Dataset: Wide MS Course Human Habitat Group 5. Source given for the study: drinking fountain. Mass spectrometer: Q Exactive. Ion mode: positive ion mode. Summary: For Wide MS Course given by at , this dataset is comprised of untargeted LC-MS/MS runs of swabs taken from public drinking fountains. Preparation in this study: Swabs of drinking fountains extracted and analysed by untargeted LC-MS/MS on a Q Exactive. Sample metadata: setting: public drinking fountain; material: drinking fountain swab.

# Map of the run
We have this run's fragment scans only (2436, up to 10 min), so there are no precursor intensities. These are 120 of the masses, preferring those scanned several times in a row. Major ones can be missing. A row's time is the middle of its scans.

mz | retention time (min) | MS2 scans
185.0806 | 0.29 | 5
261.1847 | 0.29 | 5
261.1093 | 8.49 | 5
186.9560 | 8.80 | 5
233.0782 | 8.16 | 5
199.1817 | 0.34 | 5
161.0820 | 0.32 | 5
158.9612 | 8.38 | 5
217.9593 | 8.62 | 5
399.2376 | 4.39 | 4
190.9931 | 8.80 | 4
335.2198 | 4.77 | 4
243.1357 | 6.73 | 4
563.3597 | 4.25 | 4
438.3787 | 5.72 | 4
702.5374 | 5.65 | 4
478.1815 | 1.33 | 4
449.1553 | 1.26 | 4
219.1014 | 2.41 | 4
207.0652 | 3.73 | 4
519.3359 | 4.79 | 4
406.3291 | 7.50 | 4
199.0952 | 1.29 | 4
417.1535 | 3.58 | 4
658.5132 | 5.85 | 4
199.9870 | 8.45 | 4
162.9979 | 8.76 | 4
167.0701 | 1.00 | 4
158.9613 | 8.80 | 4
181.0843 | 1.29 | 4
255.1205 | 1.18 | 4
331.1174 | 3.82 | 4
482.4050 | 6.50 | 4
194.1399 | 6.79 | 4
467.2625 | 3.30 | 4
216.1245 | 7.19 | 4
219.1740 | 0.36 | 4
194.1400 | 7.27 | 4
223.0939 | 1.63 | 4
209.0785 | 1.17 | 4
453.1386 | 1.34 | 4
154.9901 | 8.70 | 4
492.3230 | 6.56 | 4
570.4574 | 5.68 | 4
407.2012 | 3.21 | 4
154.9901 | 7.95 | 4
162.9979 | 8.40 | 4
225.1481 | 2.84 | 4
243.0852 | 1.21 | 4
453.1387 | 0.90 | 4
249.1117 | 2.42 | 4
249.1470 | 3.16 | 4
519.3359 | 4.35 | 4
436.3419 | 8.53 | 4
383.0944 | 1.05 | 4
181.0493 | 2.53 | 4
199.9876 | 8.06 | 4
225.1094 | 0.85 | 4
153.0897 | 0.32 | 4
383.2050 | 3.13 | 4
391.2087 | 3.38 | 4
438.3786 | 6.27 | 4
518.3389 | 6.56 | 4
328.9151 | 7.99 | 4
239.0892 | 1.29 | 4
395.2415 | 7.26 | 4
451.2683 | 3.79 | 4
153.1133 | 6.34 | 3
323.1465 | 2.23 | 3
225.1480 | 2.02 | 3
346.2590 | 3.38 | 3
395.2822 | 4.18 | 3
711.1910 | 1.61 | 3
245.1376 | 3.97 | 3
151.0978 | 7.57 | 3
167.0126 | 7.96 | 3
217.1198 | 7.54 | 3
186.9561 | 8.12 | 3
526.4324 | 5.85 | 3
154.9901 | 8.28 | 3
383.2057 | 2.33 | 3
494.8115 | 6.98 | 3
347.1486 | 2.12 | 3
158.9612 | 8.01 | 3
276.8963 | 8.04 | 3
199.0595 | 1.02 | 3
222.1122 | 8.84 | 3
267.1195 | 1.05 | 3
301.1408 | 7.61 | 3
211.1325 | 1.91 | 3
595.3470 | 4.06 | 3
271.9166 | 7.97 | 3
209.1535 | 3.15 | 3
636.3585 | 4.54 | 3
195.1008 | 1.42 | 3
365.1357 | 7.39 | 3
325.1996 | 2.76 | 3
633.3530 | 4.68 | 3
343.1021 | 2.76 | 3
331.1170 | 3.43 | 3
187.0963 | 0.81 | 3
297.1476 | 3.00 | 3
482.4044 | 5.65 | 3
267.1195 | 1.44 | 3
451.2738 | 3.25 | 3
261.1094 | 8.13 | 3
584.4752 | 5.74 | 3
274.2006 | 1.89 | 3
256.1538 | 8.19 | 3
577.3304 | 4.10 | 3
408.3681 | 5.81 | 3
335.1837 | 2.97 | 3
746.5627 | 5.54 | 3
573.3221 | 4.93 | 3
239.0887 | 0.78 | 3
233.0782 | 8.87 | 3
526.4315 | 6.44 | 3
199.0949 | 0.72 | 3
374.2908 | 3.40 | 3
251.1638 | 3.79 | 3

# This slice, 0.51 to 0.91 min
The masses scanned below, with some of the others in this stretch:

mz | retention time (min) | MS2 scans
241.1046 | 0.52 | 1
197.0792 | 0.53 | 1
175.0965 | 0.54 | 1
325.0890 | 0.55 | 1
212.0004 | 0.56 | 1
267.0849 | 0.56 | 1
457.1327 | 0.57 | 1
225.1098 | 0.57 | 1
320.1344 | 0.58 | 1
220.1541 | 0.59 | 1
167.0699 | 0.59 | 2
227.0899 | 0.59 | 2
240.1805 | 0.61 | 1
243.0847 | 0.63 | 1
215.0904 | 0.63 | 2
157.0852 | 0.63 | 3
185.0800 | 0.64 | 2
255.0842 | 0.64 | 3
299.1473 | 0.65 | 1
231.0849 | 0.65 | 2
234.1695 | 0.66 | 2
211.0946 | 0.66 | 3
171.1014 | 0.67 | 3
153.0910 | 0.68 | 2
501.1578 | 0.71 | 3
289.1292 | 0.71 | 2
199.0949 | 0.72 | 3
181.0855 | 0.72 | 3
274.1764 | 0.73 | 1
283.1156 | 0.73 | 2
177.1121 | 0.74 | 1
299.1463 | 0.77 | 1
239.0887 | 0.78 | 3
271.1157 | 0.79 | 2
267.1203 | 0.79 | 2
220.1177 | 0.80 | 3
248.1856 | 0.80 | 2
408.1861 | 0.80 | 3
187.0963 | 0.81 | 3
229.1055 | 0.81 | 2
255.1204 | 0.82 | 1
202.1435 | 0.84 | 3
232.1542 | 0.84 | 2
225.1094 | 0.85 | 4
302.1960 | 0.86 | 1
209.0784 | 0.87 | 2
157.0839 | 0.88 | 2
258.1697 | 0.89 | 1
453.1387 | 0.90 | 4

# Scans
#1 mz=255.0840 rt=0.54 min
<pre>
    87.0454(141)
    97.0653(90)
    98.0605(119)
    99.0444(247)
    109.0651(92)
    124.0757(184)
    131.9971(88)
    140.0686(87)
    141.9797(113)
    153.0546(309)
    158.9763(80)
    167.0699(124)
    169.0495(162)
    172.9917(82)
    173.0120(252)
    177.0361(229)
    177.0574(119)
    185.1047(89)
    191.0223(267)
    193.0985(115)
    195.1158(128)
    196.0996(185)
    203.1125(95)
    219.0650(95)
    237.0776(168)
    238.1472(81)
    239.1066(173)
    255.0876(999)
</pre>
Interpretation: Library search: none. No formula scored well. Fragments with one fitting formula: 109.0651 C7H9O+, 99.0444 C5H7O2+, 98.0605 C5H8NO+, 97.0653 C6H9O+.

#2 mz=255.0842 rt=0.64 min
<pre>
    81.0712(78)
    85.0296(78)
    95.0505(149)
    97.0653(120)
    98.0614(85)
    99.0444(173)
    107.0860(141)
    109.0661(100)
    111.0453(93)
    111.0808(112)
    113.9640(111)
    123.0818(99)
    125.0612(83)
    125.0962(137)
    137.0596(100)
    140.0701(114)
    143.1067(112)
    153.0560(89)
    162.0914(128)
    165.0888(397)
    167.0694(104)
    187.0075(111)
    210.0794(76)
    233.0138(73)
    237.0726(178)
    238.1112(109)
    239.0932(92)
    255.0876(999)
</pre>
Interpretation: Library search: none. No formula scored well. Fragments with one fitting formula: 111.0808 C7H11O+, 99.0444 C5H7O2+, 97.0653 C6H9O+.

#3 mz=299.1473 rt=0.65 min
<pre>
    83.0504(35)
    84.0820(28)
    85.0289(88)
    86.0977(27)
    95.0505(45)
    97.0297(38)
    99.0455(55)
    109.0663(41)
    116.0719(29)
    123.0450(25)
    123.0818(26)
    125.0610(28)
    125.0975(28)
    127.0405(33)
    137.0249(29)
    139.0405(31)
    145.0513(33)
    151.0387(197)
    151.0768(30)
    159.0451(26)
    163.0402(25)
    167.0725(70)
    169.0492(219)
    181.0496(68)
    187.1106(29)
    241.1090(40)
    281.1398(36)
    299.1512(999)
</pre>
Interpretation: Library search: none. No formula scored well. Fragments with one fitting formula: 85.0289 C4H5O2+.

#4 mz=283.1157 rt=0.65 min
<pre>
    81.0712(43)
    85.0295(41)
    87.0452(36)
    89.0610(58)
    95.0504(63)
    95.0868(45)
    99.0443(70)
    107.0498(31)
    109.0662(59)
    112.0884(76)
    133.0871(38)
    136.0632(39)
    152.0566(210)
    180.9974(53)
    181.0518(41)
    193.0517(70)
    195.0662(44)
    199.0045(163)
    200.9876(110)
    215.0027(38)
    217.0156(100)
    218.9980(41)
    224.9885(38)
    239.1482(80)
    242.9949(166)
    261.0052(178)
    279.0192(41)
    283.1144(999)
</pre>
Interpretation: Ion formula probably C12H20NaO6+. This spectrum alone may not be enough to confirm it.

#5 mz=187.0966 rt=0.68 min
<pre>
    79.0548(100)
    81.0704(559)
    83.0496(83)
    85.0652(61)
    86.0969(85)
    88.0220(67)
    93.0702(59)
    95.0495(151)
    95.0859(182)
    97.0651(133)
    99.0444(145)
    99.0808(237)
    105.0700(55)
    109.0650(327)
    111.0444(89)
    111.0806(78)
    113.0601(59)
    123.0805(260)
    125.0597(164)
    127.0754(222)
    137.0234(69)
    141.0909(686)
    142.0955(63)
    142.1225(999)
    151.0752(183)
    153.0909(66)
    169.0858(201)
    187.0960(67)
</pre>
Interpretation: C9H15O4+; most likely C9H14O4 as [M+H]+. No structure assigned. Confidence 0.97.
Annotated peaks: 79.0548 C6H7+; 81.0704 C6H9+; 83.0496 C5H7O+; 85.0652 C5H9O+; 93.0702 C7H9+; 95.0495 C6H7O+; 95.0859 C7H11+; 97.0651 C6H9O+; 99.0444 C5H7O2+; 99.0808 C6H11O+; 105.0700 C8H9+; 109.0650 C7H9O+; 111.0444 C6H7O2+; 111.0806 C7H11O+; 113.0601 C6H9O2+; 125.0597 C7H9O2+; 127.0754 C7H11O2+; 141.0909 C8H13O2+; 151.0752 C9H11O2+; 169.0858 C9H13O3+; 187.0960 C9H15O4+ precursor

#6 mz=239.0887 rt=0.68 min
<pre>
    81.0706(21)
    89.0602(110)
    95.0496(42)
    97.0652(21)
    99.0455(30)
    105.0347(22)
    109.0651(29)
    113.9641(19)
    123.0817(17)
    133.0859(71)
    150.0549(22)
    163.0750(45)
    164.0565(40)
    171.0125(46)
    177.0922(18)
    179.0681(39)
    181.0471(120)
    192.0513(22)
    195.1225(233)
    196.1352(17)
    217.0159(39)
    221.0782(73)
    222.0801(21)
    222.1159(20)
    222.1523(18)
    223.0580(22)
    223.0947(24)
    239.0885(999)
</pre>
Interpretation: C10H16NaO5+; most likely C10H16O5 as [M+Na]+. No structure assigned. A better scan would help confirm this. Confidence 0.81.
Annotated peaks: 81.0706 C6H9+; 89.0602 C4H9O2+; 95.0496 C6H7O+; 97.0652 C6H9O+; 109.0651 C7H9O+; 163.0750 C10H11O2+; 179.0681 C8H12NaO3+; 181.0471 C7H10NaO4+; 221.0782 C10H14NaO4+; 223.0580 C9H12NaO5+; 239.0885 C10H16NaO5+ precursor

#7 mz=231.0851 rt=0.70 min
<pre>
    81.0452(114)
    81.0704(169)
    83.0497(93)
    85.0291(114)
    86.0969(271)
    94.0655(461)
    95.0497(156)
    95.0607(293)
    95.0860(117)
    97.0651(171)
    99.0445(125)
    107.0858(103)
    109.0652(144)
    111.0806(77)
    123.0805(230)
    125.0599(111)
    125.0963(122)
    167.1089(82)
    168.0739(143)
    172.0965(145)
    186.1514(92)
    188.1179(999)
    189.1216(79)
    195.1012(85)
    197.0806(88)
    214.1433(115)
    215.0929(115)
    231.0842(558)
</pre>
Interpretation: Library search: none. No formula scored well. Fragments with one fitting formula: 125.0599 C7H9O2+, 111.0806 C7H11O+, 109.0652 C7H9O+, 107.0858 C8H11+, 99.0445 C5H7O2+, 97.0651 C6H9O+, 95.0860 C7H11+, 95.0607 C5H7N2+, 95.0497 C6H7O+, 94.0655 C6H8N+, 85.0291 C4H5O2+, 83.0497 C5H7O+, 81.0704 C6H9+, 81.0452 C4H5N2+.

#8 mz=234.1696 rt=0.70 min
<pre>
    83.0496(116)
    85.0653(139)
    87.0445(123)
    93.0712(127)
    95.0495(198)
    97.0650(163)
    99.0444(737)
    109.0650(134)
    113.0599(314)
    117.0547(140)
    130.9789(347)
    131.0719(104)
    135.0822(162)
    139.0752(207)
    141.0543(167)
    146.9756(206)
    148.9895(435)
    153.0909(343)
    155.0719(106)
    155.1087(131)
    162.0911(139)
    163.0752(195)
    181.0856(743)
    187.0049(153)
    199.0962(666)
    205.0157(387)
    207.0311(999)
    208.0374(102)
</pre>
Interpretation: C11H24NO4+; most likely C11H20O4 as [M+NH4]+. No structure assigned. Some main peaks are unassigned, so the spectrum may be mixed.

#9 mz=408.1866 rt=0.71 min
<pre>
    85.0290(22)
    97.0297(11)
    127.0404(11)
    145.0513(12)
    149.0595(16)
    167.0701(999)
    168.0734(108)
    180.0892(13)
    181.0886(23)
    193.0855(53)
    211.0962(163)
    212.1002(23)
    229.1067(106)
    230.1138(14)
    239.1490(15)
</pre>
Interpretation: [M+NH4]+ of C17H26O10; a weak lead is COc1cc(CC(O)CO)cc(OC)c1OC1OC(CO)C(O)C(O)C1O or something close to it. Confidence 0.53.
Annotated peaks: 167.0701 C9H11O3+; 193.0855 C11H13O3+; 211.0962 C11H15O4+; 229.1067 C11H17O5+

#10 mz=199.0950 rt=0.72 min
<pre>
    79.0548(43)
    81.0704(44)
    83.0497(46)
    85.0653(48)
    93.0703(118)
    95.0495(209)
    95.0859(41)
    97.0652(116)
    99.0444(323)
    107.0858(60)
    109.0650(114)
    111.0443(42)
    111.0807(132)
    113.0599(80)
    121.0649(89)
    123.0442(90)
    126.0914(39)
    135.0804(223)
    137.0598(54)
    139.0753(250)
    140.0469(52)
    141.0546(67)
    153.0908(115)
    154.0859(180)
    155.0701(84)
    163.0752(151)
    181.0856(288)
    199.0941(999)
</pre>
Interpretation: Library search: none. No formula scored well. Precursor loses H2O to 181.0856, 2 H2O to 163.0752, C2H4O2 to 139.0753. Fragments with one fitting formula: 123.0442 C7H7O2+, 113.0599 C6H9O2+, 111.0807 C7H11O+, 111.0443 C6H7O2+, 109.0650 C7H9O+, 107.0858 C8H11+, 99.0444 C5H7O2+, 97.0652 C6H9O+, 95.0859 C7H11+, 95.0495 C6H7O+, 93.0703 C7H9+, 85.0653 C5H9O+.

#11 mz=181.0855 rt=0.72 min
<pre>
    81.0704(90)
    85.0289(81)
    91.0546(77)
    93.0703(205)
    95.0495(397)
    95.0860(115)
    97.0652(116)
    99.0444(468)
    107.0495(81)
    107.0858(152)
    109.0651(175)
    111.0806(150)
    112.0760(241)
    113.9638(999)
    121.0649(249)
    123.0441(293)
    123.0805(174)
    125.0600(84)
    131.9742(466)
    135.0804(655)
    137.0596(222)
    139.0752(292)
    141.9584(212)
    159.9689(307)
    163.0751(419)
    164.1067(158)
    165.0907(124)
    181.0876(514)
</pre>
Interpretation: Comes out with scan 6, and the two masses fit one molecule, C10H16O5, as [M+Na]+ there and [M+H-2H2O]+ here. Going by this scan only: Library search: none. No formula scored well. Precursor loses H2O to 163.0751, C2H2O to 139.0752, C2H4O2 to 121.0649, C2H2O3 to 107.0858. Fragments with one fitting formula: 125.0600 C7H9O2+, 121.0649 C8H9O+, 112.0760 C6H10NO+, 111.0806 C7H11O+, 109.0651 C7H9O+, 107.0858 C8H11+, 107.0495 C7H7O+, 99.0444 C5H7O2+, 97.0652 C6H9O+, 95.0860 C7H11+, 95.0495 C6H7O+, 93.0703 C7H9+, 91.0546 C7H7+, 85.0289 C4H5O2+, 81.0704 C6H9+.

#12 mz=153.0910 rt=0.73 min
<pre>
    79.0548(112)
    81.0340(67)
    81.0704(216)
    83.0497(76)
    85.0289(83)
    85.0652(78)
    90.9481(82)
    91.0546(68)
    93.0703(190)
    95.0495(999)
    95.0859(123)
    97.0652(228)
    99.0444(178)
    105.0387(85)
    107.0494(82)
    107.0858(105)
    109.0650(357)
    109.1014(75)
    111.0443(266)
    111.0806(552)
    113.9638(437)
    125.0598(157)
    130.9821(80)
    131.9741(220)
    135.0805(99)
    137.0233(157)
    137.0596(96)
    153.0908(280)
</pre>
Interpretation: C9H13O2+; most likely C9H12O2 as [M+H]+. No structure assigned. Confidence 0.70.
Annotated peaks: 79.0548 C6H7+; 81.0340 C5H5O+; 81.0704 C6H9+; 83.0497 C5H7O+; 85.0289 C4H5O2+; 85.0652 C5H9O+; 91.0546 C7H7+; 93.0703 C7H9+; 95.0495 C6H7O+; 95.0859 C7H11+; 97.0652 C6H9O+; 99.0444 C5H7O2+; 107.0494 C7H7O+; 107.0858 C8H11+; 109.0650 C7H9O+; 109.1014 C8H13+; 111.0443 C6H7O2+; 111.0806 C7H11O+; 125.0598 C7H9O2+; 137.0596 C8H9O2+

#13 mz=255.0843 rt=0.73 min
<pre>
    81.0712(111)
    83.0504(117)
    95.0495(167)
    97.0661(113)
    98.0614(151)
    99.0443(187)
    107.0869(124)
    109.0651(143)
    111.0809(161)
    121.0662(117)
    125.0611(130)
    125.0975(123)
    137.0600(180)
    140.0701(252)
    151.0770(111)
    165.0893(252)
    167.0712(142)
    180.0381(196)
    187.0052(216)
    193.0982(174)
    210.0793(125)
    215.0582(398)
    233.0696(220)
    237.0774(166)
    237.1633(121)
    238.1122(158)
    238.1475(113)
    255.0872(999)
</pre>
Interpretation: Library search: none. No formula scored well. Fragments with one fitting formula: 111.0809 C7H11O+, 109.0651 C7H9O+, 99.0443 C5H7O2+, 95.0495 C6H7O+.

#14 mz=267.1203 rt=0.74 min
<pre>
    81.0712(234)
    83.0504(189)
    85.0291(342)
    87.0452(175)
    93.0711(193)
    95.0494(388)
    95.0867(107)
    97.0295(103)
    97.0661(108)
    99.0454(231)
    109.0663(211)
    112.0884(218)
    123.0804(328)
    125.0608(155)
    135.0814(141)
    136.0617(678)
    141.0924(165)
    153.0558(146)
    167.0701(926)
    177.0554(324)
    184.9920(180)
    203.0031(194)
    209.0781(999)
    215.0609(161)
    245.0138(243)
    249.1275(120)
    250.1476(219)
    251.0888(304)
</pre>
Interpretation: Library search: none. No formula scored well. Fragments with one fitting formula: 95.0494 C6H7O+, 85.0291 C4H5O2+.

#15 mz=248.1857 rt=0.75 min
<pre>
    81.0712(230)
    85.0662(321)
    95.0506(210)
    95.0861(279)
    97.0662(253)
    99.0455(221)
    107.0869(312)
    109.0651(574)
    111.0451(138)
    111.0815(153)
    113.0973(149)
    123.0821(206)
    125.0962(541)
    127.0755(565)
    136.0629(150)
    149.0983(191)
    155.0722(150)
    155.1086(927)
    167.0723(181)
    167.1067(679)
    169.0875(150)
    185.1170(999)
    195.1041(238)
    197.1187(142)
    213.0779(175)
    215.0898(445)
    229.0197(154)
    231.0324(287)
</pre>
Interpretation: C12H26NO4+; most likely C12H22O4 as [M+NH4]+. No structure assigned.

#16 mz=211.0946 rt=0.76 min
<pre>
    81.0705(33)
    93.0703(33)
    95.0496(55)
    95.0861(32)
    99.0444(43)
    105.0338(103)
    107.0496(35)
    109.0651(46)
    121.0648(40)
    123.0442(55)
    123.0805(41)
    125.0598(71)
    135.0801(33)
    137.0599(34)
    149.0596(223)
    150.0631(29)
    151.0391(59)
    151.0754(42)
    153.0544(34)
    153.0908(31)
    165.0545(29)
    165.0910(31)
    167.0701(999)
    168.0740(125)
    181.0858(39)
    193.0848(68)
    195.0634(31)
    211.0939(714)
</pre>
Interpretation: Ion formula probably C9H16NaO4+. This spectrum alone may not be enough to confirm it.

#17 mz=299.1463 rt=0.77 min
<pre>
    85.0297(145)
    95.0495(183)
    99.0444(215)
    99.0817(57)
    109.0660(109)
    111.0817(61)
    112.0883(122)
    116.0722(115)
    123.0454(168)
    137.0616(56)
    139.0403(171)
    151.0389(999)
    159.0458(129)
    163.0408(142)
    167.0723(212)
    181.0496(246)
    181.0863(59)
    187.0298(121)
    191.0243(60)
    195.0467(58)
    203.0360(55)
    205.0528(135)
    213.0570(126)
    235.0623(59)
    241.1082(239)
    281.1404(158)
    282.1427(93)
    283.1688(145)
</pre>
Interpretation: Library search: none. No formula scored well. Fragments with one fitting formula: 99.0444 C5H7O2+, 95.0495 C6H7O+.

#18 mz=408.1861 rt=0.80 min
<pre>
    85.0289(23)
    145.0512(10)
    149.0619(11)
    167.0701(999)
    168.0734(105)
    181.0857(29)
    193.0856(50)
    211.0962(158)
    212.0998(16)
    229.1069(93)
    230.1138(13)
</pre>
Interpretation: [M+NH4]+ of C17H26O10; a weak lead is COc1cc(CC(O)CO)cc(OC)c1OC1OC(CO)C(O)C(O)C1O or something close to it. Confidence 0.53.
Annotated peaks: 167.0701 C9H11O3+; 193.0856 C11H13O3+; 211.0962 C11H15O4+; 229.1069 C11H17O5+

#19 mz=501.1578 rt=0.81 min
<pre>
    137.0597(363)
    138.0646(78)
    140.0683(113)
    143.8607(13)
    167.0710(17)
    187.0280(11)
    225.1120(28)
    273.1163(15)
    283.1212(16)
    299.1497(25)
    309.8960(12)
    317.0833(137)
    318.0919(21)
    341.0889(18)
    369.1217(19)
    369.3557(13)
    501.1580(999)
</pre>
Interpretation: [M+Na]+ of C20H30O13; a weak lead is Kelampayoside A, COc1cc(OC2OC(COC3OCC(O)(CO)C3O)C(O)C(O)C2O)cc(OC)c1OC or something close to it. Confidence 0.65.
Structure candidates for C20H30O13 [M+Na]+, most likely first: Kelampayoside A, COc1cc(OC2OC(COC3OCC(O)(CO)C3O)C(O)C(O)C2O)cc(OC)c1OC, p=14%; COc1cc(OC2OC(COC3OCC(O)C(O)C3O)C(O)C(O)C2O)cc(OC)c1OC, p=4%; not listed, p=82%
Annotated peaks: 137.0597 C8H9O2+; 167.0710 C9H11O3+; 225.1120 C12H17O4+; 299.1497 C15H23O6+; 317.0833 C11H18NaO9+; 501.1580 C20H30NaO13+ precursor

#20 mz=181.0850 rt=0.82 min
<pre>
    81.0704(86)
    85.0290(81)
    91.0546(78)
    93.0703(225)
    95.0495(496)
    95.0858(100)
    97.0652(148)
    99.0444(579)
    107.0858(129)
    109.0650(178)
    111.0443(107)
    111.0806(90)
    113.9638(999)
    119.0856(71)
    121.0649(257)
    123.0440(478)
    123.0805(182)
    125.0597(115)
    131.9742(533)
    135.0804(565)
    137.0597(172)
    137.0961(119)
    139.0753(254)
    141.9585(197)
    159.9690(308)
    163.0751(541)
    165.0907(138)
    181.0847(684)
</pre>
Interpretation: Comes out with scan 6, and together they fit one molecule, C10H16O5, as [M+Na]+ there and [M+H-2H2O]+ here. That would make the ion C10H13O3+.
Annotated peaks: 81.0704 C6H9+; 85.0290 C4H5O2+; 91.0546 C7H7+; 93.0703 C7H9+; 95.0495 C6H7O+; 95.0858 C7H11+; 97.0652 C6H9O+; 99.0444 C5H7O2+; 107.0858 C8H11+; 109.0650 C7H9O+; 111.0443 C6H7O2+; 111.0806 C7H11O+; 119.0856 C9H11+; 121.0649 C8H9O+; 123.0440 C7H7O2+; 125.0597 C7H9O2+; 137.0597 C8H9O2+; 137.0961 C9H13O+; 139.0753 C8H11O2+; 163.0751 C10H11O2+; 181.0847 C10H13O3+ precursor

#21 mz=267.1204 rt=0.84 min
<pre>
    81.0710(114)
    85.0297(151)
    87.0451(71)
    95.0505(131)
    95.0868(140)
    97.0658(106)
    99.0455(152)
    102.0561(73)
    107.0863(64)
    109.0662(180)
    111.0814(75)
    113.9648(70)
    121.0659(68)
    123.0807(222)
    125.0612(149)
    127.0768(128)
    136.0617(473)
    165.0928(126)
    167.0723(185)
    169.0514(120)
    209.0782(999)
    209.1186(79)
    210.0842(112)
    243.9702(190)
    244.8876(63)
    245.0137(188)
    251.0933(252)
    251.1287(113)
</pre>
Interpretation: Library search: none. No formula scored well. Fragments with one fitting formula: 111.0814 C7H11O+, 107.0863 C8H11+.

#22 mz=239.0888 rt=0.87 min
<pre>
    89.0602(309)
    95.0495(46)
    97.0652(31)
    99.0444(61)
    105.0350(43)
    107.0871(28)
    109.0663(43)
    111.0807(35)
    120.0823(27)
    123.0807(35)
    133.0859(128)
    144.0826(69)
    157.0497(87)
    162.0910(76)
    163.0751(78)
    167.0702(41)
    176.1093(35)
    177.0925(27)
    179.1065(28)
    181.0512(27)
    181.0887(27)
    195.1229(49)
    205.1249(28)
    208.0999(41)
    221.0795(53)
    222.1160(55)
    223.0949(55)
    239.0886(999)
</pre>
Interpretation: C10H16NaO5+; most likely C10H16O5 as [M+Na]+. No structure assigned. A better scan would help confirm this. Confidence 0.73.
Annotated peaks: 89.0602 C4H9O2+; 95.0495 C6H7O+; 97.0652 C6H9O+; 99.0444 C5H7O2+; 111.0807 C7H11O+; 157.0497 C7H9O4+; 163.0751 C10H11O2+; 167.0702 C9H11O3+; 221.0795 C10H14NaO4+; 239.0886 C10H16NaO5+ precursor

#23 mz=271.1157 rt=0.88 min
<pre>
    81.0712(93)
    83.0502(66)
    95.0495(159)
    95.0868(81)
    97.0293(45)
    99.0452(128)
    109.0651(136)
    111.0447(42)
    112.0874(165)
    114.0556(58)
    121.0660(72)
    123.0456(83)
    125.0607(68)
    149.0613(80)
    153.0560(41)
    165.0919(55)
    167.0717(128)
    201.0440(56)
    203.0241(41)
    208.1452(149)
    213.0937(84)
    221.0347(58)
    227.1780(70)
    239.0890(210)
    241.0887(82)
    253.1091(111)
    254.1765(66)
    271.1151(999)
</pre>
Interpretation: Reads as inorganic or metal-containing ion. A better scan would help confirm this. Confidence 0.61.

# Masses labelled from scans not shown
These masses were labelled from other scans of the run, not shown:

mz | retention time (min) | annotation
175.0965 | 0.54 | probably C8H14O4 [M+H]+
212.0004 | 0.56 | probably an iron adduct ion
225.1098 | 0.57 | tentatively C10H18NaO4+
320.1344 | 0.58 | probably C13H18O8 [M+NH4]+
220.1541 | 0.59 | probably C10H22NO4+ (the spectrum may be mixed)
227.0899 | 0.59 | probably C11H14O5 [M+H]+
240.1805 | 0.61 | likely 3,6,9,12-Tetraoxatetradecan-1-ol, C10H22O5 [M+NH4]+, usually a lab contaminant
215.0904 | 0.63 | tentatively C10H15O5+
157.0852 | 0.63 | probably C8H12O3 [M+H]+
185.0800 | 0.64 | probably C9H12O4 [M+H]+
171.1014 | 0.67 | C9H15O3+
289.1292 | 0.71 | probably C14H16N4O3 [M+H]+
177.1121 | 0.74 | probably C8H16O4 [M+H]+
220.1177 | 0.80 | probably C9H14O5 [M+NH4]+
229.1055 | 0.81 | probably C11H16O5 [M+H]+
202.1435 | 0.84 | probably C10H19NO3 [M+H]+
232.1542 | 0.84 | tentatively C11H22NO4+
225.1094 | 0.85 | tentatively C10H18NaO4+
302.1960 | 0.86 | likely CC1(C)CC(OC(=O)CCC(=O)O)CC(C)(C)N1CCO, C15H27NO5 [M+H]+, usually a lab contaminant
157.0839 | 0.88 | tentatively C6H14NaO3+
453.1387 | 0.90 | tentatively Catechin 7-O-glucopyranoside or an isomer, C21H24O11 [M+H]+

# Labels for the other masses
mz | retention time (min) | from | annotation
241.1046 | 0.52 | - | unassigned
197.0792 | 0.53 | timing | probably [M+Na]+ of the molecule that gives 175.0965 (C8H14O4)
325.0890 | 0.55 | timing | probably [M+Na]+ of the molecule that gives 320.1344 (C13H18O8)
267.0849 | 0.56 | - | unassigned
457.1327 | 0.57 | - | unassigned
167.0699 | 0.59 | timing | probably [M+H-H2O]+ of the molecule that gives 185.0800 (C9H12O4)
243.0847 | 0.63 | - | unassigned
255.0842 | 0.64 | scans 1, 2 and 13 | unassigned
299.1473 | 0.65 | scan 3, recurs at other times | unassigned (perhaps background, or a peak's tail)
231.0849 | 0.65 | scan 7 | unassigned
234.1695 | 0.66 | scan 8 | probably C11H20O4 [M+NH4]+ (the spectrum may be mixed)
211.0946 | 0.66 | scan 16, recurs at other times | tentatively C9H16NaO4+ (perhaps background, or a peak's tail)
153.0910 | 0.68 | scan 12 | probably C9H12O2 [M+H]+
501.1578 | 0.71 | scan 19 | tentatively Kelampayoside A or an isomer, C20H30O13 [M+Na]+
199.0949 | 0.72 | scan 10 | unassigned
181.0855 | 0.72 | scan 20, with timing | probably [M+H-2H2O]+ of the molecule that gives 239.0887 (C10H16O5)
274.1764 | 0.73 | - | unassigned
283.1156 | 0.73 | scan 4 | tentatively C12H20NaO6+
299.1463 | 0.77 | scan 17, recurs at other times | unassigned (perhaps background, or a peak's tail)
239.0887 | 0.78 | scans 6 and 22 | probably C10H16O5 [M+Na]+
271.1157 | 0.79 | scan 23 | probably an inorganic or metal-containing ion
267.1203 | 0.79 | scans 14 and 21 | unassigned
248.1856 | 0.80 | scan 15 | probably C12H22O4 [M+NH4]+
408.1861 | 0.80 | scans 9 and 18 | tentatively COc1cc(CC(O)CO)cc(OC)c1OC1OC(CO)C(O)C(O)C1O or an isomer, C17H26O10 [M+NH4]+
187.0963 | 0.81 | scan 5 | probably C9H14O4 [M+H]+
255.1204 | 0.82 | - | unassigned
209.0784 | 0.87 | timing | probably [M+Na]+ of the molecule that gives 187.0963 (C9H14O4)
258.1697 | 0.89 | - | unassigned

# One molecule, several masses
- At 0.54 min, 2 masses probably come from one molecule, C8H14O4: 175.0965 [M+H]+ and 197.0792 [M+Na]+.
- At 0.58 min, 2 masses probably come from one molecule, C13H18O8: 320.1344 [M+NH4]+ and 325.0890 [M+Na]+.
- At 0.64 min, 2 masses probably come from one molecule, C9H12O4: 185.0800 [M+H]+ and 167.0699 [M+H-H2O]+.
- At 0.78 min, 2 masses probably come from one molecule, C10H16O5: 239.0887 [M+Na]+ and 181.0855 [M+H-2H2O]+.
- At 0.81 min, 2 masses probably come from one molecule, C9H14O4: 187.0963 [M+H]+ and 209.0784 [M+Na]+.